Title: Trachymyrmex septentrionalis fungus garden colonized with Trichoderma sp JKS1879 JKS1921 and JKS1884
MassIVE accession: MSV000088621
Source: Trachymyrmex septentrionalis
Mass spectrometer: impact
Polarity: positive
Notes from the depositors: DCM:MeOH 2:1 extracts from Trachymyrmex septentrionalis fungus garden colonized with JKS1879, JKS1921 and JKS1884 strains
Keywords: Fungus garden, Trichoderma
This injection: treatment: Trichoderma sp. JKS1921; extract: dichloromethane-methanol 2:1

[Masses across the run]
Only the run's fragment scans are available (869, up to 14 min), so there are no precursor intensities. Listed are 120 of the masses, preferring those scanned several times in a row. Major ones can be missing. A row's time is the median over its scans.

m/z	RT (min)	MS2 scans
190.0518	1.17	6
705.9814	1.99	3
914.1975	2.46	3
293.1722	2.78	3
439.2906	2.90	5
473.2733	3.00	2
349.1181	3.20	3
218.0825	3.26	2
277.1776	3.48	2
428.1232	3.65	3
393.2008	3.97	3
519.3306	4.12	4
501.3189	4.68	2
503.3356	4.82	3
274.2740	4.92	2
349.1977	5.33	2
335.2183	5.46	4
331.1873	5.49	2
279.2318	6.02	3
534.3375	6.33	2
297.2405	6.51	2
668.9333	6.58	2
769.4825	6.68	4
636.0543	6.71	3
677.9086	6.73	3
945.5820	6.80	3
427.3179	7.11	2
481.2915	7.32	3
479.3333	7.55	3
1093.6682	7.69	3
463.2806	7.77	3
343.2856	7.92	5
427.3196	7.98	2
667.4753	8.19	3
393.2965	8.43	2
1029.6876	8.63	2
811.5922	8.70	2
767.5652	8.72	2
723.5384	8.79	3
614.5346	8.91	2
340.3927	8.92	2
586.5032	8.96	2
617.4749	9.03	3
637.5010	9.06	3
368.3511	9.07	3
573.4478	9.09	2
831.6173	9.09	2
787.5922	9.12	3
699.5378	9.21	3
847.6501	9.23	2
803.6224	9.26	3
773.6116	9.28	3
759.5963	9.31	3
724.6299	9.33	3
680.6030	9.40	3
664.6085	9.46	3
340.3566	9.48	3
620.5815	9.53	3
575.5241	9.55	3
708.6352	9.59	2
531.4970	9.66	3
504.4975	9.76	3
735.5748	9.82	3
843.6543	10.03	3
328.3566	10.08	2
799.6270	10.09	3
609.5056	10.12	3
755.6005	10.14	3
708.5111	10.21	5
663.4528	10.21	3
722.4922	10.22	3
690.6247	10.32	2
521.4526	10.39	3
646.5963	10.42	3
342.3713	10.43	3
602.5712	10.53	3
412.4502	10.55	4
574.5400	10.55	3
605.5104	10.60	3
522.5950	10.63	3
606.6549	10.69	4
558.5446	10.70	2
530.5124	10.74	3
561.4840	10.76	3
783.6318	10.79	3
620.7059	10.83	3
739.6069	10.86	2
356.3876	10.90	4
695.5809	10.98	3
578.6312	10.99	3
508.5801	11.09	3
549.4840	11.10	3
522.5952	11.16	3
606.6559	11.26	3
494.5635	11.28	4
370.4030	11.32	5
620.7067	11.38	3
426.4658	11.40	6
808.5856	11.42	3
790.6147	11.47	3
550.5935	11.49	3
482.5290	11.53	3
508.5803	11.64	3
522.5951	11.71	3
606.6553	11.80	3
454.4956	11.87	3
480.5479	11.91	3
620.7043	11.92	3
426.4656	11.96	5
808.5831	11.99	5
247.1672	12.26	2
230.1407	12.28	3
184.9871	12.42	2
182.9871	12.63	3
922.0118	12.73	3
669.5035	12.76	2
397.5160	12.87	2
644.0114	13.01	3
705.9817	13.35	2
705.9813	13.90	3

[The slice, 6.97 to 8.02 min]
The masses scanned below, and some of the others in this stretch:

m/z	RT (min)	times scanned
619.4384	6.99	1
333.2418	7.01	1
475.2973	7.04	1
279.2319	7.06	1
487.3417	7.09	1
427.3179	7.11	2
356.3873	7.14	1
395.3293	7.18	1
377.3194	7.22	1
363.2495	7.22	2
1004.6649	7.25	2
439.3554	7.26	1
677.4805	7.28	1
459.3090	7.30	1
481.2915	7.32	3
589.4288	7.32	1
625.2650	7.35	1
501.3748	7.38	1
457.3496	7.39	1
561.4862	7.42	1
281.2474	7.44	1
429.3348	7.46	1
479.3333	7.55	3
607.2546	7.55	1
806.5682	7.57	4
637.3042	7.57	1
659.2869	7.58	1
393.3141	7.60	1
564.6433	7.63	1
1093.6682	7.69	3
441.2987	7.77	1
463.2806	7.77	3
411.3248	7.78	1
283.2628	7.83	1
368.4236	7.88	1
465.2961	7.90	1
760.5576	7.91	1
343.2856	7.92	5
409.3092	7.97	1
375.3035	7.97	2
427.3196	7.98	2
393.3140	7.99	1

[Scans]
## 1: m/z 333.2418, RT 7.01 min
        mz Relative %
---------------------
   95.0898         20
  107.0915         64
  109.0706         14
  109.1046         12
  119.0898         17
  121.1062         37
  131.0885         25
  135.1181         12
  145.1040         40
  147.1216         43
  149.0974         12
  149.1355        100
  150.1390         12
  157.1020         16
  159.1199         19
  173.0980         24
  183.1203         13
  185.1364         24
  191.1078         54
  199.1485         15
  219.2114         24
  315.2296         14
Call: Fragments with one fitting formula: 157.1020 C12H13+, 135.1181 C10H15+. No confident formula. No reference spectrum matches.

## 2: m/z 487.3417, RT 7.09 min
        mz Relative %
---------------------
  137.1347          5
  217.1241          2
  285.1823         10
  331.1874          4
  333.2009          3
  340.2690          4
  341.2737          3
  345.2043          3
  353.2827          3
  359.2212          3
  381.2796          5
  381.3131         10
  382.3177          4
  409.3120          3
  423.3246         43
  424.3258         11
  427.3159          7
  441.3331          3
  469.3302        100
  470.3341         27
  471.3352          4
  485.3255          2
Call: Likely formula C30H46O5 ([M+H]+, ion C30H47O5+). This scan alone may not settle the call. (p = 0.86).
Assigned peaks: m/z 381.2796 C26H37O2+; m/z 469.3302 C30H45O4+

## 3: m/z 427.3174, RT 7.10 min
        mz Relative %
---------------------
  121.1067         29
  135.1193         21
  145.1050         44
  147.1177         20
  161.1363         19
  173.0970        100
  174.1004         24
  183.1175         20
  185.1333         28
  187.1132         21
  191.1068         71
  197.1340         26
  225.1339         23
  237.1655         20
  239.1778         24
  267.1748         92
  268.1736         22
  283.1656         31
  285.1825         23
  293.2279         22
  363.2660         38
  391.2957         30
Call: Ion formula probably C28H43O3+. This scan alone may not settle the call. (p = 0.80).
Assigned peaks: m/z 147.1177 C11H15+; m/z 173.0970 C12H13O+; m/z 183.1175 C14H15+; m/z 185.1333 C14H17+; m/z 187.1132 C13H15O+; m/z 191.1068 C12H15O2+; m/z 197.1340 C15H17+; m/z 237.1655 C18H21+; m/z 267.1748 C19H23O+; m/z 293.2279 C22H29+

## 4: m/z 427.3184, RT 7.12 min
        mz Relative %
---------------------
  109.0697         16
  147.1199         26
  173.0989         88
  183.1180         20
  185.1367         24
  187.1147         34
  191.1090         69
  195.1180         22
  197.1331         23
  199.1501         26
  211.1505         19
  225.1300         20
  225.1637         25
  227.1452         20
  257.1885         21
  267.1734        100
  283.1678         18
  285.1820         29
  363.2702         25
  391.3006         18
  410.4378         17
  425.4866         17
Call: Ion formula probably C28H43O3+.

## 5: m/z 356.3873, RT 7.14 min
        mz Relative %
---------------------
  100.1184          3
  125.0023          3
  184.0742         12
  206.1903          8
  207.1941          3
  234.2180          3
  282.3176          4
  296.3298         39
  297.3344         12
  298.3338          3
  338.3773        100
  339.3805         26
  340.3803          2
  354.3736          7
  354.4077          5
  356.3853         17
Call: Likely formula C23H49NO ([M+H]+, ion C23H50NO+). (p = 0.93).
Assigned peaks: m/z 338.3773 C23H48N+

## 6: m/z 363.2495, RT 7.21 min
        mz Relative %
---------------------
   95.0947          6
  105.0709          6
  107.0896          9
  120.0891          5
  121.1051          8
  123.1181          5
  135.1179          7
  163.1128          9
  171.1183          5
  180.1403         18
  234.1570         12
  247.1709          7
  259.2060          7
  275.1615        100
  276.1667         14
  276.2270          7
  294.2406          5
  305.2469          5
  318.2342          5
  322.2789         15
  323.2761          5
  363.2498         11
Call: Fragments with one fitting formula: 135.1179 C10H15+, 105.0709 C8H9+. No confident formula. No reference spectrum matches.

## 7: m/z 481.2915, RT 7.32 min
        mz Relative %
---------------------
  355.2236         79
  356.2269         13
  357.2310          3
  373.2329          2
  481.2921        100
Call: Likely formula C28H42O5 ([M+Na]+, ion C28H42NaO5+). This scan alone may not settle the call. (p = 0.78).
Chance of each structure for C28H42O5 [M+Na]+: Chaxine B, CC(C)C(C)C=CC(C)C1CCC2C(=CC(=O)OC3(C)CCC(O)CC3=O)C(=O)CCC21C 0.29; CC(C)C(C)C=CC(C)C1CCC2C(=CC(=O)OC3CCC(C)(O)C(=O)C3)C(=O)CCC21C 0.04; other 0.67
Assigned peaks: m/z 355.2236 C21H32NaO3+; m/z 481.2921 precursor

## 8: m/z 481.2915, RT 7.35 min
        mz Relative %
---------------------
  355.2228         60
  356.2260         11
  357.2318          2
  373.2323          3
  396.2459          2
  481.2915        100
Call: Ion formula probably C28H42NaO5+. This scan alone may not settle the call.

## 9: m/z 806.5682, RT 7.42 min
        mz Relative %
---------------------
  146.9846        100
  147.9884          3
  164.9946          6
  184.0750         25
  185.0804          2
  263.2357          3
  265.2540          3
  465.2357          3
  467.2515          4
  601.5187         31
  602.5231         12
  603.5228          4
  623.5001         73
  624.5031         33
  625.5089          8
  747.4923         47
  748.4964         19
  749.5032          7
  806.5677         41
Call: Ion formula probably C44H82NNaO8P+. (p = 0.74).
Assigned peaks: m/z 146.9846 C4H4O4P+; m/z 747.4923 C41H73NaO8P+; m/z 806.5677 precursor

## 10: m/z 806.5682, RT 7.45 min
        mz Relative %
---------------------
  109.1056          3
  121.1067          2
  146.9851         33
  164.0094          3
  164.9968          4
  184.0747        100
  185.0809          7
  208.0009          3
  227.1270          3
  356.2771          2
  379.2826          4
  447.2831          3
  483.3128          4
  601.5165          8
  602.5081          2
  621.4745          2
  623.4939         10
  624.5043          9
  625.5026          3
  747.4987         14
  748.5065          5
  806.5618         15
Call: Likely formula C46H80NO8P ([M+H]+, ion C46H81NO8P+). (p = 0.88).
Assigned peaks: m/z 146.9851 C4H4O4P+; m/z 164.9968 C4H6O5P+; m/z 184.0747 C5H15NO4P+; m/z 747.4987 C43H72O8P+

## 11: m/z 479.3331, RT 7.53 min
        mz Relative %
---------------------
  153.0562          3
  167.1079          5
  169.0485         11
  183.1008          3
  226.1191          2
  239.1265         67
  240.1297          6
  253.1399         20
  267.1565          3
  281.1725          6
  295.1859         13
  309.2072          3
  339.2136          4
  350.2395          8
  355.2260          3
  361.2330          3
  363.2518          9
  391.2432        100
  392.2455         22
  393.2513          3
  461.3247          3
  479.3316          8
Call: Ranked ion formulas (unconfirmed): C23H47N2O8+ 0.25. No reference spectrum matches.

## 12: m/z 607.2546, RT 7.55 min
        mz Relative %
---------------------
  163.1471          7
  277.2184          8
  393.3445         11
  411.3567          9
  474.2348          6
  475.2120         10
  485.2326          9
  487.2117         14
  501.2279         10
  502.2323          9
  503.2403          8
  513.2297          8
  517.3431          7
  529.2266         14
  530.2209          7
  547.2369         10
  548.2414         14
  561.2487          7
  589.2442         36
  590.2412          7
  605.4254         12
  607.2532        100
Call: Likely formula C35H34N4O6 ([M+H]+, ion C35H35N4O6+). (p = 0.71).
Chance of each structure for C35H34N4O6 [M+H]+: C=CC1=C(C)c2cc3[nH]c(cc4nc(cc5[nH]c(cc1n2)c(C)c5CCC(=O)O)C(C)=C4C=CC(=O)O)c(CCC(=O)O)c3C 0.30; C=Cc1c(C)c2cc3nc(cc4[nH]c(cc5nc(cc1[nH]2)C(C)=C5CCC(=O)O)c(C)c4C=CC(=O)O)C(CCC(=O)O)=C3C 0.22; C=Cc1c2[nH]c(c1C)C=C1NC(=C3c4[nH]c(c(C)c4C(=O)C3C(=O)OC)C=c3[nH]c(c(C=O)c3CC)=C2)C(C=CC(=O)O)C1C 0.04; other 0.44
Assigned peaks: m/z 474.2348 C32H30N2O2+•; m/z 529.2266 C33H29N4O3+; m/z 547.2369 C33H31N4O4+; m/z 548.2414 C33H32N4O4+•; m/z 561.2487 C34H33N4O4+; m/z 589.2442 C35H33N4O5+; m/z 607.2532 precursor

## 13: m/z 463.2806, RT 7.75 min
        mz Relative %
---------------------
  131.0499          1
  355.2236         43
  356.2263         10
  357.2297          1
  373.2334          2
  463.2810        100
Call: Likely formula C28H40O4 ([M+Na]+, ion C28H40NaO4+). (p = 0.76).
Chance of each structure for C28H40O4 [M+Na]+: Jiangxienone, CC(C)C(C)C=CC(C)C1CCC2C(=CC(=O)OC3(C)CCC=CC3=O)C(=O)CCC21C 0.48; other 0.52
Assigned peaks: m/z 355.2236 C21H32NaO3+; m/z 463.2810 precursor

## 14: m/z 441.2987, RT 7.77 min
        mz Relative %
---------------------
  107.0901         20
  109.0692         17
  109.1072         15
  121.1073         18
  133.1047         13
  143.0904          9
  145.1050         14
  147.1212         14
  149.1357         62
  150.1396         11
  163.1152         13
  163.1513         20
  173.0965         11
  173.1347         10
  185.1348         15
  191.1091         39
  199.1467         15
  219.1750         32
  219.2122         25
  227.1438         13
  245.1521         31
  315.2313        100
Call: Elutes with scan 13, and together they fit one molecule, C28H40O4, as [M+Na]+ there and [M+H]+ here. That would make the ion C28H41O4+.

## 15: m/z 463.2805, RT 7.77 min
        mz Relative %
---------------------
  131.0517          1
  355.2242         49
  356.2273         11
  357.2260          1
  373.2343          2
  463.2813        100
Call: Likely formula C28H40O4 ([M+Na]+, ion C28H40NaO4+). (p = 0.76).
Chance of each structure for C28H40O4 [M+Na]+: Jiangxienone, CC(C)C(C)C=CC(C)C1CCC2C(=CC(=O)OC3(C)CCC=CC3=O)C(=O)CCC21C 0.48; other 0.52
Assigned peaks: m/z 355.2242 C21H32NaO3+; m/z 373.2343 C21H34NaO4+; m/z 463.2813 precursor

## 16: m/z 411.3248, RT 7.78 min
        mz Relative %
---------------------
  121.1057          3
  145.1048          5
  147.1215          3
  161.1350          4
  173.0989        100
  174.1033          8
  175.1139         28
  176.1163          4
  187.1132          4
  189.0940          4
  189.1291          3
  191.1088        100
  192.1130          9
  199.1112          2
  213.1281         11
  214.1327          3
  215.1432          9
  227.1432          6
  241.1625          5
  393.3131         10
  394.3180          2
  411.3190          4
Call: The ion is C28H43O2+. This scan alone may not settle the call. (p = 0.97).
Assigned peaks: m/z 175.1139 C12H15O+; m/z 191.1088 C12H15O2+; m/z 213.1281 C15H17O+; m/z 215.1432 C15H19O+; m/z 227.1432 C16H19O+

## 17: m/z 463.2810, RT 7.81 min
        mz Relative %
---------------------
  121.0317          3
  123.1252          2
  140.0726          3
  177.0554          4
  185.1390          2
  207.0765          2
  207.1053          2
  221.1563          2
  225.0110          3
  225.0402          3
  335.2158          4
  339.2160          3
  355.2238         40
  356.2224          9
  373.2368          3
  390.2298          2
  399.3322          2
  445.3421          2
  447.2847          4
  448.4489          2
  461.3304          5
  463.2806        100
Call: Likely formula C28H40O4 ([M+Na]+, ion C28H40NaO4+). This scan alone may not settle the call. (p = 0.70).
Chance of each structure for C28H40O4 [M+Na]+: Jiangxienone, CC(C)C(C)C=CC(C)C1CCC2C(=CC(=O)OC3(C)CCC=CC3=O)C(=O)CCC21C 0.30; other 0.70
Assigned peaks: m/z 177.0554 C10H9O3+; m/z 221.1563 C14H21O2+; m/z 355.2238 C21H32NaO3+; m/z 463.2806 precursor

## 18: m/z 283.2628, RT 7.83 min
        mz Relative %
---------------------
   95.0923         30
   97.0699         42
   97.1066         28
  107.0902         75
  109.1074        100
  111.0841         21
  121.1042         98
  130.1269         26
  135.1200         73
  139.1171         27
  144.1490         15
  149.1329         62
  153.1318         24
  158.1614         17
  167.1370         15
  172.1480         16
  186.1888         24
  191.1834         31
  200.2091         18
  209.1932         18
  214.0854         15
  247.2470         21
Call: The ion is C18H35O2+. Some main peaks are unassigned, so the spectrum may be mixed.

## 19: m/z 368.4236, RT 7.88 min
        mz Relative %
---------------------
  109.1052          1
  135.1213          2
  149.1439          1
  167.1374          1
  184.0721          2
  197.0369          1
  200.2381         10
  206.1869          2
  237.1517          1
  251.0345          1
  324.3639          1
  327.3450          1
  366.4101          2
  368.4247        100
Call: The ion is C25H54N+. (p = 0.91).
Chance of each structure for C25H53N [M+H]+: N-dodecyl-N-methyldodecan-1-amine, CCCCCCCCCCCCN(C)CCCCCCCCCCCC 0.14; other 0.86
Assigned peaks: m/z 200.2381 C13H30N+; m/z 324.3639 C22H46N+; m/z 368.4247 precursor

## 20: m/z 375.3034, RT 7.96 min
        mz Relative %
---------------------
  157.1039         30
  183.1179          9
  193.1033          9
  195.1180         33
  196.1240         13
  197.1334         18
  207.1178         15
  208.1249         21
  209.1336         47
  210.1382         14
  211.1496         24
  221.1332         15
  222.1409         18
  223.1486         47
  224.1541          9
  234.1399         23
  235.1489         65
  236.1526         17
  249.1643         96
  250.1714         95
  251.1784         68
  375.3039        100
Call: Ion formula probably C28H39+. This ion alone may not settle the call. (p = 0.82).
Assigned peaks: m/z 183.1179 C14H15+; m/z 193.1033 C15H13+; m/z 195.1180 C15H15+; m/z 197.1334 C15H17+; m/z 207.1178 C16H15+; m/z 208.1249 C16H16+•; m/z 209.1336 C16H17+; m/z 211.1496 C16H19+; m/z 221.1332 C17H17+; m/z 222.1409 C17H18+•; m/z 223.1486 C17H19+; m/z 234.1399 C18H18+•; m/z 235.1489 C18H19+; m/z 249.1643 C19H21+; m/z 250.1714 C19H22+•; m/z 375.3039 precursor

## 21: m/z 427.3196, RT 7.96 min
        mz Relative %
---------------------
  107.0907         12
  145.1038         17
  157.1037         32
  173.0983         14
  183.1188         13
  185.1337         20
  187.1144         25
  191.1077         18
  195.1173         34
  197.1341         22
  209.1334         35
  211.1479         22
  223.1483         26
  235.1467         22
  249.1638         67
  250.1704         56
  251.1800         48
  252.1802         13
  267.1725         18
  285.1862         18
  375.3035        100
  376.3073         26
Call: The ion is C28H43O3+. This scan alone may not settle the call.

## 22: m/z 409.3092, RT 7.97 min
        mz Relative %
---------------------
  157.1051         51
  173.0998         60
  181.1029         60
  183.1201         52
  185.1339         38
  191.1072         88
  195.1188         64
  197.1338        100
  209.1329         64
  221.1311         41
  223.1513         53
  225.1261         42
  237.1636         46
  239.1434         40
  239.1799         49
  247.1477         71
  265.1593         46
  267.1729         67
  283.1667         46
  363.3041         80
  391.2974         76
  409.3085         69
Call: No confident formula. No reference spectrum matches.

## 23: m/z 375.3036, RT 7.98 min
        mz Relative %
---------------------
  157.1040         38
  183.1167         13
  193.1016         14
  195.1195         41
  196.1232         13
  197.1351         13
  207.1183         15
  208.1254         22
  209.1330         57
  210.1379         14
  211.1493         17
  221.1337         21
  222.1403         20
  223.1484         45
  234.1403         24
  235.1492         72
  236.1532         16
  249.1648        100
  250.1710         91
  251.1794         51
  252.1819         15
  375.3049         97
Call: Ion formula probably C28H39+. This ion alone may not settle the call. (p = 0.83).
Assigned peaks: m/z 183.1167 C14H15+; m/z 193.1016 C15H13+; m/z 197.1351 C15H17+; m/z 207.1183 C16H15+; m/z 208.1254 C16H16+•; m/z 209.1330 C16H17+; m/z 211.1493 C16H19+; m/z 221.1337 C17H17+; m/z 222.1403 C17H18+•; m/z 223.1484 C17H19+; m/z 234.1403 C18H18+•; m/z 235.1492 C18H19+; m/z 249.1648 C19H21+; m/z 250.1710 C19H22+•; m/z 251.1794 C19H23+; m/z 375.3049 precursor

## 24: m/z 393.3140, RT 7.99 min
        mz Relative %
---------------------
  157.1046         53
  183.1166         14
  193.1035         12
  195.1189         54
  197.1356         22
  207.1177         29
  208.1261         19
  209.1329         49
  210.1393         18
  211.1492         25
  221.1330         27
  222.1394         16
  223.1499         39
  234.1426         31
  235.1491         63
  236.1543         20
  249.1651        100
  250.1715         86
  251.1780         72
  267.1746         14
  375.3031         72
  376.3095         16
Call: Ion formula probably C28H41O+. (p = 0.86).
Assigned peaks: m/z 183.1166 C14H15+; m/z 193.1035 C15H13+; m/z 195.1189 C15H15+; m/z 207.1177 C16H15+; m/z 208.1261 C16H16+•; m/z 209.1329 C16H17+; m/z 211.1492 C16H19+; m/z 221.1330 C17H17+; m/z 223.1499 C17H19+; m/z 234.1426 C18H18+•; m/z 235.1491 C18H19+; m/z 249.1651 C19H21+; m/z 250.1715 C19H22+•; m/z 267.1746 C19H23O+

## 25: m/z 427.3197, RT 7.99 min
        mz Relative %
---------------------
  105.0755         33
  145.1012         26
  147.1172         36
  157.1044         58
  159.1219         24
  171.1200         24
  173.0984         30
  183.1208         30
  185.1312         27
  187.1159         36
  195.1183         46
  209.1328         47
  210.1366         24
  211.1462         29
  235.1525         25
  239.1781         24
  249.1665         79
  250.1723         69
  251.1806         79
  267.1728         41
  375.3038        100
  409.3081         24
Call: The ion is C28H43O3+. This scan alone may not settle the call.

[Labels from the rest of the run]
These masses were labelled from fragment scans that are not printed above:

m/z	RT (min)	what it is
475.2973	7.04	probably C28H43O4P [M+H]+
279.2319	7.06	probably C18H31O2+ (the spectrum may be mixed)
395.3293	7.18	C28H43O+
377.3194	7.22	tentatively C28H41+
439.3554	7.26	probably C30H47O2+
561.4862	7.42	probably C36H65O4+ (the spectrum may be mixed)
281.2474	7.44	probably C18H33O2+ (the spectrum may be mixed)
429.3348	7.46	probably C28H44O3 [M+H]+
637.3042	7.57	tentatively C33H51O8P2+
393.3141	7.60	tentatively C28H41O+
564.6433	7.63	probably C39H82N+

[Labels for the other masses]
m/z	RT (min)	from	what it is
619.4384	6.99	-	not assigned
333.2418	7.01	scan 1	not assigned
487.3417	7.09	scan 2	probably C30H46O5 [M+H]+
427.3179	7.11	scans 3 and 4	tentatively C28H43O3+
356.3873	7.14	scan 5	probably C23H49NO [M+H]+
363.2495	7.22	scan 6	not assigned
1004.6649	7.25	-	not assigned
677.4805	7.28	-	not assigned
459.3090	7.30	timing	probably [M+H]+ of the molecule that gives 481.2915 (C28H42O5)
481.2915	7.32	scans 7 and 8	probably C28H42O5 [M+Na]+
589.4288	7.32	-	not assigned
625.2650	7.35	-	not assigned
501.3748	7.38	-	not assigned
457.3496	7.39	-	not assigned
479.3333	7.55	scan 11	not assigned
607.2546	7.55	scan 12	probably C35H34N4O6 [M+H]+
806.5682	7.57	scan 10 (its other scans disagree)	probably C46H80NO8P [M+H]+
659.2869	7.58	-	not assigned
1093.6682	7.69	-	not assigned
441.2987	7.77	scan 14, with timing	probably [M+H]+ of the molecule that gives 463.2806 (C28H40O4)
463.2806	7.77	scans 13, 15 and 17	probably C28H40O4 [M+Na]+
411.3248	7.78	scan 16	probably C28H43O2+
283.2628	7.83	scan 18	probably C18H35O2+ (the spectrum may be mixed)
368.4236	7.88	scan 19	C25H54N+
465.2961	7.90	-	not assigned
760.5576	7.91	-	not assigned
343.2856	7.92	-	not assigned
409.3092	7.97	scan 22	not assigned
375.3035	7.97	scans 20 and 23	tentatively C28H39+
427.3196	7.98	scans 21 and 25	probably C28H43O3+
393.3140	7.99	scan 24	tentatively C28H41O+

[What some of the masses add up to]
- At 7.32 min, 2 masses probably come from one molecule, C28H42O5: 481.2915 [M+Na]+ and 459.3090 [M+H]+.
- At 7.77 min, 2 masses probably come from one molecule, C28H40O4: 463.2806 [M+Na]+ and 441.2987 [M+H]+.